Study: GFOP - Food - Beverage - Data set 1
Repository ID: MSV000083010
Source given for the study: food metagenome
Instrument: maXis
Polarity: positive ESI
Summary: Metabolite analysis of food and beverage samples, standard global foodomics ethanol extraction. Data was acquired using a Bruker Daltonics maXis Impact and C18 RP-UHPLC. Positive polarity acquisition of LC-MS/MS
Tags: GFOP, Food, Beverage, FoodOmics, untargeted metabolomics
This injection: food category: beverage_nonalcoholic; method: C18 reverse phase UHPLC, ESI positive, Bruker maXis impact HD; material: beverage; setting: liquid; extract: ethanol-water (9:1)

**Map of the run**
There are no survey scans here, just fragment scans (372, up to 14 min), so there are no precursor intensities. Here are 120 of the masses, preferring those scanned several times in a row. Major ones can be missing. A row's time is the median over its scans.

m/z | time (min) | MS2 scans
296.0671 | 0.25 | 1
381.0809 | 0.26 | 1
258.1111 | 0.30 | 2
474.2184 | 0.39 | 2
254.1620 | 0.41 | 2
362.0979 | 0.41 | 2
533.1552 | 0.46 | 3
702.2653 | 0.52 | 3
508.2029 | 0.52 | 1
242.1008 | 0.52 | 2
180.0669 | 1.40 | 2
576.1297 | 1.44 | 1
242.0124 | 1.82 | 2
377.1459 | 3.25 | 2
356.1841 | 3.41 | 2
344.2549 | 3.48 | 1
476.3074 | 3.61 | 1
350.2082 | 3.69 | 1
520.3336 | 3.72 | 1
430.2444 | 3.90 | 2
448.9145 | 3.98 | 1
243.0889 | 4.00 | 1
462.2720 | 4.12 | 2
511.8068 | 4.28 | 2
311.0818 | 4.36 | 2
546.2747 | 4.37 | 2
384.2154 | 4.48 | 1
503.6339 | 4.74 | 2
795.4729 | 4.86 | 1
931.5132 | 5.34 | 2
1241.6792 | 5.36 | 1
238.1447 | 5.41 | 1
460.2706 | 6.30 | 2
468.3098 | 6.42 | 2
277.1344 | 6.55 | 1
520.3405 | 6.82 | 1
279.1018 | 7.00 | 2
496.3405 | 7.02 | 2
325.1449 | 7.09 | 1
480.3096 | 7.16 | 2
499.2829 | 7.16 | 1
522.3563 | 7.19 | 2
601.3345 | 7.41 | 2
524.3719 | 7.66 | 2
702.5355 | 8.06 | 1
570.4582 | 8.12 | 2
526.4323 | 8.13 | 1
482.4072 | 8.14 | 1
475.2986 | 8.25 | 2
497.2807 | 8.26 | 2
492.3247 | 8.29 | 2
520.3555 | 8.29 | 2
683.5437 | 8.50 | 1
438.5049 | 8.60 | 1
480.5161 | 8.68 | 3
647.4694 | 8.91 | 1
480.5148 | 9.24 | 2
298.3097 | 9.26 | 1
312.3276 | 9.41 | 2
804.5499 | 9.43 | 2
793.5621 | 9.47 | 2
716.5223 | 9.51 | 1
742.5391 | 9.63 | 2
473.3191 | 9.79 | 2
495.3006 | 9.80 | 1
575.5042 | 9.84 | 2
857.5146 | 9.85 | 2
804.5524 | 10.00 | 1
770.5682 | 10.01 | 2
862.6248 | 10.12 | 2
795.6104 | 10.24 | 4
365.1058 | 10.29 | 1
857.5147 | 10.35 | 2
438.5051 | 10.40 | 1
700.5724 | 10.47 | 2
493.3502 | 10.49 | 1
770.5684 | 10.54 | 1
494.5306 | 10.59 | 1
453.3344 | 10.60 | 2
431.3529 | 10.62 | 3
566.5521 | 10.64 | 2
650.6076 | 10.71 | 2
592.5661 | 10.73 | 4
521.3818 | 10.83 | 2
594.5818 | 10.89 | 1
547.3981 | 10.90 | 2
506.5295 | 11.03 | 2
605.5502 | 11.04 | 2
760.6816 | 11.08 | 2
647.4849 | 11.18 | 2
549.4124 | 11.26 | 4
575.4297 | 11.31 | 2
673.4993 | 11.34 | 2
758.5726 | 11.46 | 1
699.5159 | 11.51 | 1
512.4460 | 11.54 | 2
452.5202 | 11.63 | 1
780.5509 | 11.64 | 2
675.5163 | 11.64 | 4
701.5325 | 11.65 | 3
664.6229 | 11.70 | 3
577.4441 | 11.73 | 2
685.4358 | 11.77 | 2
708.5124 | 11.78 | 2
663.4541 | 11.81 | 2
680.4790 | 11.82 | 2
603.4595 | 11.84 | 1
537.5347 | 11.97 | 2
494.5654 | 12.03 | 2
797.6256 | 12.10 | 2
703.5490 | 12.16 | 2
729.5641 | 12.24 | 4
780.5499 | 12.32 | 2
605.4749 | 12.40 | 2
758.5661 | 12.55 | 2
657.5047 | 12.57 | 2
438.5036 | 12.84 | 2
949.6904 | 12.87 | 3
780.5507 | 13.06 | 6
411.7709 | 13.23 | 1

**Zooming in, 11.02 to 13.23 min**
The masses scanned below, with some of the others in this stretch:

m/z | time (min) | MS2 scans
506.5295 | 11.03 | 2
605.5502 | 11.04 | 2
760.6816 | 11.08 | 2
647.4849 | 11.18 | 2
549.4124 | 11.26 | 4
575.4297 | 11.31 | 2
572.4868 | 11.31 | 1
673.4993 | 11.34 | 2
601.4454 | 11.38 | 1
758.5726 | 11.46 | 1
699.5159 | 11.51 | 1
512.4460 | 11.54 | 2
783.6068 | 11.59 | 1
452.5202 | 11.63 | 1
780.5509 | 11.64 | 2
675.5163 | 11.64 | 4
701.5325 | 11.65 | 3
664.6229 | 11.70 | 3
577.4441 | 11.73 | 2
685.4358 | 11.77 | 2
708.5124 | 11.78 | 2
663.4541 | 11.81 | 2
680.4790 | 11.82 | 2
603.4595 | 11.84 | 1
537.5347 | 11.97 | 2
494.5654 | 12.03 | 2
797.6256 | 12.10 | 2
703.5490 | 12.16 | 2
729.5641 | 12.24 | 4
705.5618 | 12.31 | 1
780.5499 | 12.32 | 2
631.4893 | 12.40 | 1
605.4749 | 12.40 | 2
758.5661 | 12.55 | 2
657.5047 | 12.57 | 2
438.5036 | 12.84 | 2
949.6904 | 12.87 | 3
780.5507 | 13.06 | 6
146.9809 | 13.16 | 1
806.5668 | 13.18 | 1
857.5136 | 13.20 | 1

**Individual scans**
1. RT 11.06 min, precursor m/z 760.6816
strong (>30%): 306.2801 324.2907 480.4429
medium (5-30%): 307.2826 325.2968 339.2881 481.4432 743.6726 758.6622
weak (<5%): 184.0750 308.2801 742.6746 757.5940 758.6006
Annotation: Best ion formula, uncertain: C48H90NO5+. (p = 0.70).
Ranked candidates for C48H89NO5 [M+H]+: CCCCCC=CCC=CCCCCCCCC(=O)OCCCCCCCCCCCC(=O)NC(CO)C(O)C=CCCCCCCCCCCCCC: 0.07; something else: 0.93
Fragment ions: 306.2801: C20H36NO+; 324.2907: C20H38NO2+; 480.4429: C30H58NO3+; 742.6746: C48H88NO4+ loss of H2O

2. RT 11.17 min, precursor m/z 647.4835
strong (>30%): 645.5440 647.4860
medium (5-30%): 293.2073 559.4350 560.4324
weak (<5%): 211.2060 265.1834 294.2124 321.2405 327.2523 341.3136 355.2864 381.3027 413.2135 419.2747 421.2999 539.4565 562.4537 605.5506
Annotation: Best ion formula, uncertain: C37H68NaO7+. This scan alone may not settle the call.

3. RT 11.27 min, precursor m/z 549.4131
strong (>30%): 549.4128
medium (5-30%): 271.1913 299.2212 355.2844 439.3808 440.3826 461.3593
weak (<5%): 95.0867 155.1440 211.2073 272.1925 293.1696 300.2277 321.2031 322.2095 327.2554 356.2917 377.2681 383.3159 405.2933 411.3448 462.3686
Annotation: Best ion formula, uncertain: C31H58NaO6+.
Fragment ions: 95.0867: C7H11+; 155.1440: C10H19O+; 211.2073: C14H27O+; 321.2031: C17H30NaO4+; 377.2681: C21H38NaO4+ loss of C10H20O2; 411.3448: C23H48NaO4+ loss of C8H10O2; 549.4128: precursor

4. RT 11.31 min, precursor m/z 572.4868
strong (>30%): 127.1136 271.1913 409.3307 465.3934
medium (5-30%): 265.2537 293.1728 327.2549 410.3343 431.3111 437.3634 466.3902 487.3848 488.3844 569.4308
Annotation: Best ion formula, uncertain: C33H66NO6+.

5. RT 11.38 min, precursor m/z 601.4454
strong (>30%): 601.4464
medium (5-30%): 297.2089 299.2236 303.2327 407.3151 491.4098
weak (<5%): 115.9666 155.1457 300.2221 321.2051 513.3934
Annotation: Best ion formula, uncertain: C35H62NaO6+.
Fragment ions: 297.2089: C17H29O4+; 321.2051: C17H30NaO4+; 601.4464: precursor

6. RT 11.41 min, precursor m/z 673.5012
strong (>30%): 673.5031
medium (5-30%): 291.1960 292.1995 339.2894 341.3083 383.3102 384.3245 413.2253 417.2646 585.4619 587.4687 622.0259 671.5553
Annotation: Best ion formula, uncertain: C39H70NaO7+. This scan alone may not settle the call.

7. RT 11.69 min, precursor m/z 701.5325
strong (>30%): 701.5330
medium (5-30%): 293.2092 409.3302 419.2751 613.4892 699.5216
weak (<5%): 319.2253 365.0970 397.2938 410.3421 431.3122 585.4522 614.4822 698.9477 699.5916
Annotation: Best ion formula, uncertain: C41H74NaO7+.
Fragment ions: 293.2092: C16H30NaO3+; 319.2253: C18H32NaO3+; 397.2938: C21H42NaO5+; 409.3302: C23H46NaO4+; 585.4522: C35H62NaO5+ loss of C6H12O2; 701.5330: precursor

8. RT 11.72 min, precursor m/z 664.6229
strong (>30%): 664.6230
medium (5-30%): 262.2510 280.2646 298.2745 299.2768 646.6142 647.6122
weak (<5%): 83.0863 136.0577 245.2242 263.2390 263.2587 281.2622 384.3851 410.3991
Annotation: Likely formula C42H81NO4 ([M+H]+, ion C42H82NO4+). (p = 0.90).
Fragment ions: 83.0863: C6H11+; 263.2390: C18H31O+; 280.2646: C18H34NO+; 298.2745: C18H36NO2+; 384.3851: C24H50NO2+; 410.3991: C26H52NO2+; 646.6142: C42H80NO3+ loss of H2O; 664.6230: precursor

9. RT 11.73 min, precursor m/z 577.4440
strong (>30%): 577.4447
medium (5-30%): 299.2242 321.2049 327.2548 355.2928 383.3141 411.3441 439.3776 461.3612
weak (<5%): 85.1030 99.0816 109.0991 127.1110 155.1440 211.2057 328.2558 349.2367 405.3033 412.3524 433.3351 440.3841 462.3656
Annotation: Best ion formula, uncertain: C33H62NaO6+.
Fragment ions: 85.1030: C6H13+; 99.0816: C6H11O+; 155.1440: C10H19O+; 211.2057: C14H27O+; 299.2242: C17H31O4+; 321.2049: C17H30NaO4+; 349.2367: C19H34NaO4+; 383.3141: C21H44NaO4+ loss of C12H18O2; 405.3033: C23H42NaO4+ loss of C10H20O2; 411.3441: C23H48NaO4+ loss of C10H14O2; 433.3351: C25H46NaO4+ loss of C8H16O2; 461.3612: C27H50NaO4+ loss of C6H12O2; 577.4447: precursor

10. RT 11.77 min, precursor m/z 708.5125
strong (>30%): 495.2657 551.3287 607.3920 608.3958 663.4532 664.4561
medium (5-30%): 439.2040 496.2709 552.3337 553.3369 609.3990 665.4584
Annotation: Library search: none. Tentative formulas, best first: C37H76NO7P2+ 0.15.

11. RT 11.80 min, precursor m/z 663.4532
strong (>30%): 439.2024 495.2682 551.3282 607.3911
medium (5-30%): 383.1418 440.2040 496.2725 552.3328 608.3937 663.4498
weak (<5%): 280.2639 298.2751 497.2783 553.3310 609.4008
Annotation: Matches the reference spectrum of Tris(2,4-di-tert-butylphenyl)phosphate. Formula C42H63O4P, ion [M+H]+, structure C(C)(C)(C)c1ccc(OP(=O)(Oc2ccc(C(C)(C)C)cc2C(C)(C)C)Oc2ccc(C(C)(C)C)cc2C(C)(C)C)c(C(C)(C)C)c1. Belongs to Organic acids and derivatives > Organic phosphoric acids and derivatives.
Fragment ions: 383.1418: C22H24O4P+; 495.2682: C30H40O4P+ loss of C12H24; 551.3282: C34H48O4P+ loss of C8H16; 607.3911: C38H56O4P+ loss of C4H8

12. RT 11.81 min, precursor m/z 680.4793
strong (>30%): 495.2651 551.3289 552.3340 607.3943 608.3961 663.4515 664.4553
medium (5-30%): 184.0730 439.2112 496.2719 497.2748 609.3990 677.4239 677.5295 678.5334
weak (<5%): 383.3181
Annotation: Appears at about the same time as scan 11, and the two masses fit one molecule, C42H63O4P, as [M+H]+ there and [M+NH4]+ here. The ion is then C42H67NO4P+.
Fragment ions: 184.0730: C5H15NO4P+; 495.2651: C30H40O4P+ loss of C12H27N; 551.3289: C34H48O4P+ loss of C8H19N; 607.3943: C38H56O4P+ loss of C4H11N

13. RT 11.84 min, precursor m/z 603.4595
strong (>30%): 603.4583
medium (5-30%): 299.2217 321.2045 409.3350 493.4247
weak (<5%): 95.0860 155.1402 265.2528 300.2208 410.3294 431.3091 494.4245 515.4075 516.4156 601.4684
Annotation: Best ion formula, uncertain: C35H64NaO6+.
Fragment ions: 95.0860: C7H11+; 321.2045: C17H30NaO4+; 515.4075: C31H56NaO4+ loss of C4H8O2; 603.4583: precursor

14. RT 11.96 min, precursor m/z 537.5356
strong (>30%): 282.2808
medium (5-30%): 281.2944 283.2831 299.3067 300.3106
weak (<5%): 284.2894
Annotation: [M+H]+ of C34H68N2O2; a weak lead is N-[2-(hexadecanoylamino)ethyl]hexadecanamide, CCCCCCCCCCCCCCCC(=O)NCCNC(=O)CCCCCCCCCCCCCCC or something close to it. (p = 0.60). Likely class: Fatty Acyls. This scan alone may not settle the call.
Fragment ions: 282.2808: C18H36NO+; 299.3067: C18H39N2O+

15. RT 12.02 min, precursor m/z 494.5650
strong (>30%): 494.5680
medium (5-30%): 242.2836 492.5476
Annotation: Best ion formula, uncertain: C34H72N+. This scan alone may not settle the call.

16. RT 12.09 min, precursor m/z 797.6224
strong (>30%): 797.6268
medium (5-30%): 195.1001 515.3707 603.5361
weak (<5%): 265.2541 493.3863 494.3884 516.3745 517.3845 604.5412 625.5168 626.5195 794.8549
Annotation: Best ion formula, uncertain: C48H86NaO7+.
Fragment ions: 195.1001: C9H16NaO3+; 493.3863: C28H54NaO5+; 515.3707: C30H52NaO5+; 625.5168: C39H70NaO4+ loss of C9H16O3; 797.6268: precursor

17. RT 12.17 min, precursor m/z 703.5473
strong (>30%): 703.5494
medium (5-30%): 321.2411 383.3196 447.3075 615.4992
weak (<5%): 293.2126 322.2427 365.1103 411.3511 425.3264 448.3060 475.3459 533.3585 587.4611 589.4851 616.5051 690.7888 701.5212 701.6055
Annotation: Best ion formula, uncertain: C41H76NaO7+.
Fragment ions: 321.2411: C18H34NaO3+; 383.3196: C23H43O4+; 411.3511: C25H47O4+; 447.3075: C25H44NaO5+; 475.3459: C27H48NaO5+; 703.5494: precursor

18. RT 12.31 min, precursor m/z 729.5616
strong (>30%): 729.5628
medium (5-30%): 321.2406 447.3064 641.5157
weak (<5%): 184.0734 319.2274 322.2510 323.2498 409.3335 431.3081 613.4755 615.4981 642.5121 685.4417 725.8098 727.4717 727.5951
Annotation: Best ion formula, uncertain: C43H78NaO7+.
Fragment ions: 321.2406: C18H34NaO3+; 729.5628: precursor

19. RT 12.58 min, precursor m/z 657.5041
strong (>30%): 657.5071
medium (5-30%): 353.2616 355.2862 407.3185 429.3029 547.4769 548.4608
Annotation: Likely formula C39H70O6 ([M+Na]+, ion C39H70NaO6+). (p = 0.82). Likely class: Glycerolipids. This scan alone may not settle the call.
Fragment ions: 429.3029: C25H42NaO4+; 657.5071: precursor

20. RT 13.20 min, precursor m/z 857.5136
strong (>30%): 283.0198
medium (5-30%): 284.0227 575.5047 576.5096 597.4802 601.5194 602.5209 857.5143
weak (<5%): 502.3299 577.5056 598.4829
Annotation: Likely formula C43H79O13P ([M+Na]+, ion C43H79NaO13P+). (p = 0.89) Likely class: Glycerophospholipids. This scan alone may not settle the call.

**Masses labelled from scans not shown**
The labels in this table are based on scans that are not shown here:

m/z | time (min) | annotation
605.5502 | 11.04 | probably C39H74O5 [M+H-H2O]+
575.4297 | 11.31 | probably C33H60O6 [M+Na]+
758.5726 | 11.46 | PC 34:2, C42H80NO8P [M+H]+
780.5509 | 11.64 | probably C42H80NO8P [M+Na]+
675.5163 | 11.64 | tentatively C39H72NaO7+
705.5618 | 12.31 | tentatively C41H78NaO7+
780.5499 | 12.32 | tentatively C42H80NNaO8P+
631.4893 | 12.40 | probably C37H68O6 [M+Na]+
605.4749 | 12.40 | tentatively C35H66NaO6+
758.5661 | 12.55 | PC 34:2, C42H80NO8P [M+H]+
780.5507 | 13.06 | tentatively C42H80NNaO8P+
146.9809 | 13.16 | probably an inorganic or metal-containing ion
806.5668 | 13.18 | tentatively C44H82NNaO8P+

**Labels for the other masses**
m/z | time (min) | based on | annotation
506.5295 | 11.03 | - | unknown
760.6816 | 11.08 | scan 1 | tentatively C48H90NO5+
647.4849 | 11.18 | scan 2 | tentatively C37H68NaO7+
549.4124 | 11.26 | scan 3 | tentatively C31H58NaO6+
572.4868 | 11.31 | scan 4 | tentatively C33H66NO6+
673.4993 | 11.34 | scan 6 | tentatively C39H70NaO7+
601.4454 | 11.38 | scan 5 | tentatively C35H62NaO6+
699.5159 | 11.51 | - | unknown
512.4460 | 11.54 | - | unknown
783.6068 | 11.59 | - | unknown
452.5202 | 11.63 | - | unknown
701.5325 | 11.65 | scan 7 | tentatively C41H74NaO7+
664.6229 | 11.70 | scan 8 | probably C42H81NO4 [M+H]+
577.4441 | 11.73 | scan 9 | tentatively C33H62NaO6+
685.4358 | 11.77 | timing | probably [M+Na]+ of the molecule that gives 663.4541 (putatively Tris(2,4-di-tert-butylphenyl)phosphate), usually a lab contaminant
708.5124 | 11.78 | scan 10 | unknown
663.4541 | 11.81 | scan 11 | putatively Tris(2,4-di-tert-butylphenyl)phosphate, C42H63O4P [M+H]+, usually a lab contaminant
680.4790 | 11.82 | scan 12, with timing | probably [M+NH4]+ of the molecule that gives 663.4541 (putatively Tris(2,4-di-tert-butylphenyl)phosphate), usually a lab contaminant
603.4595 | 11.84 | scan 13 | tentatively C35H64NaO6+
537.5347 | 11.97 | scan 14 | tentatively N-[2-(hexadecanoylamino)ethyl]hexadecanamide or an isomer, C34H68N2O2 [M+H]+, usually a lab contaminant
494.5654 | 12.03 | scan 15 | tentatively C34H72N+
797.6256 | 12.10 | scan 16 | tentatively C48H86NaO7+
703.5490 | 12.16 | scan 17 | tentatively C41H76NaO7+
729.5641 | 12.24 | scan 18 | tentatively C43H78NaO7+
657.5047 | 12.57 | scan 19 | probably C39H70O6 [M+Na]+
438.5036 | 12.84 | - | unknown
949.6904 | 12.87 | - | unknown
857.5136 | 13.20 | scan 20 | probably C43H79O13P [M+Na]+

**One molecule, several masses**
- At 11.81 min, 3 masses probably come from one molecule, putatively Tris(2,4-di-tert-butylphenyl)phosphate (C42H63O4P), usually a lab contaminant: 663.4541 [M+H]+, 685.4358 [M+Na]+ and 680.4790 [M+NH4]+.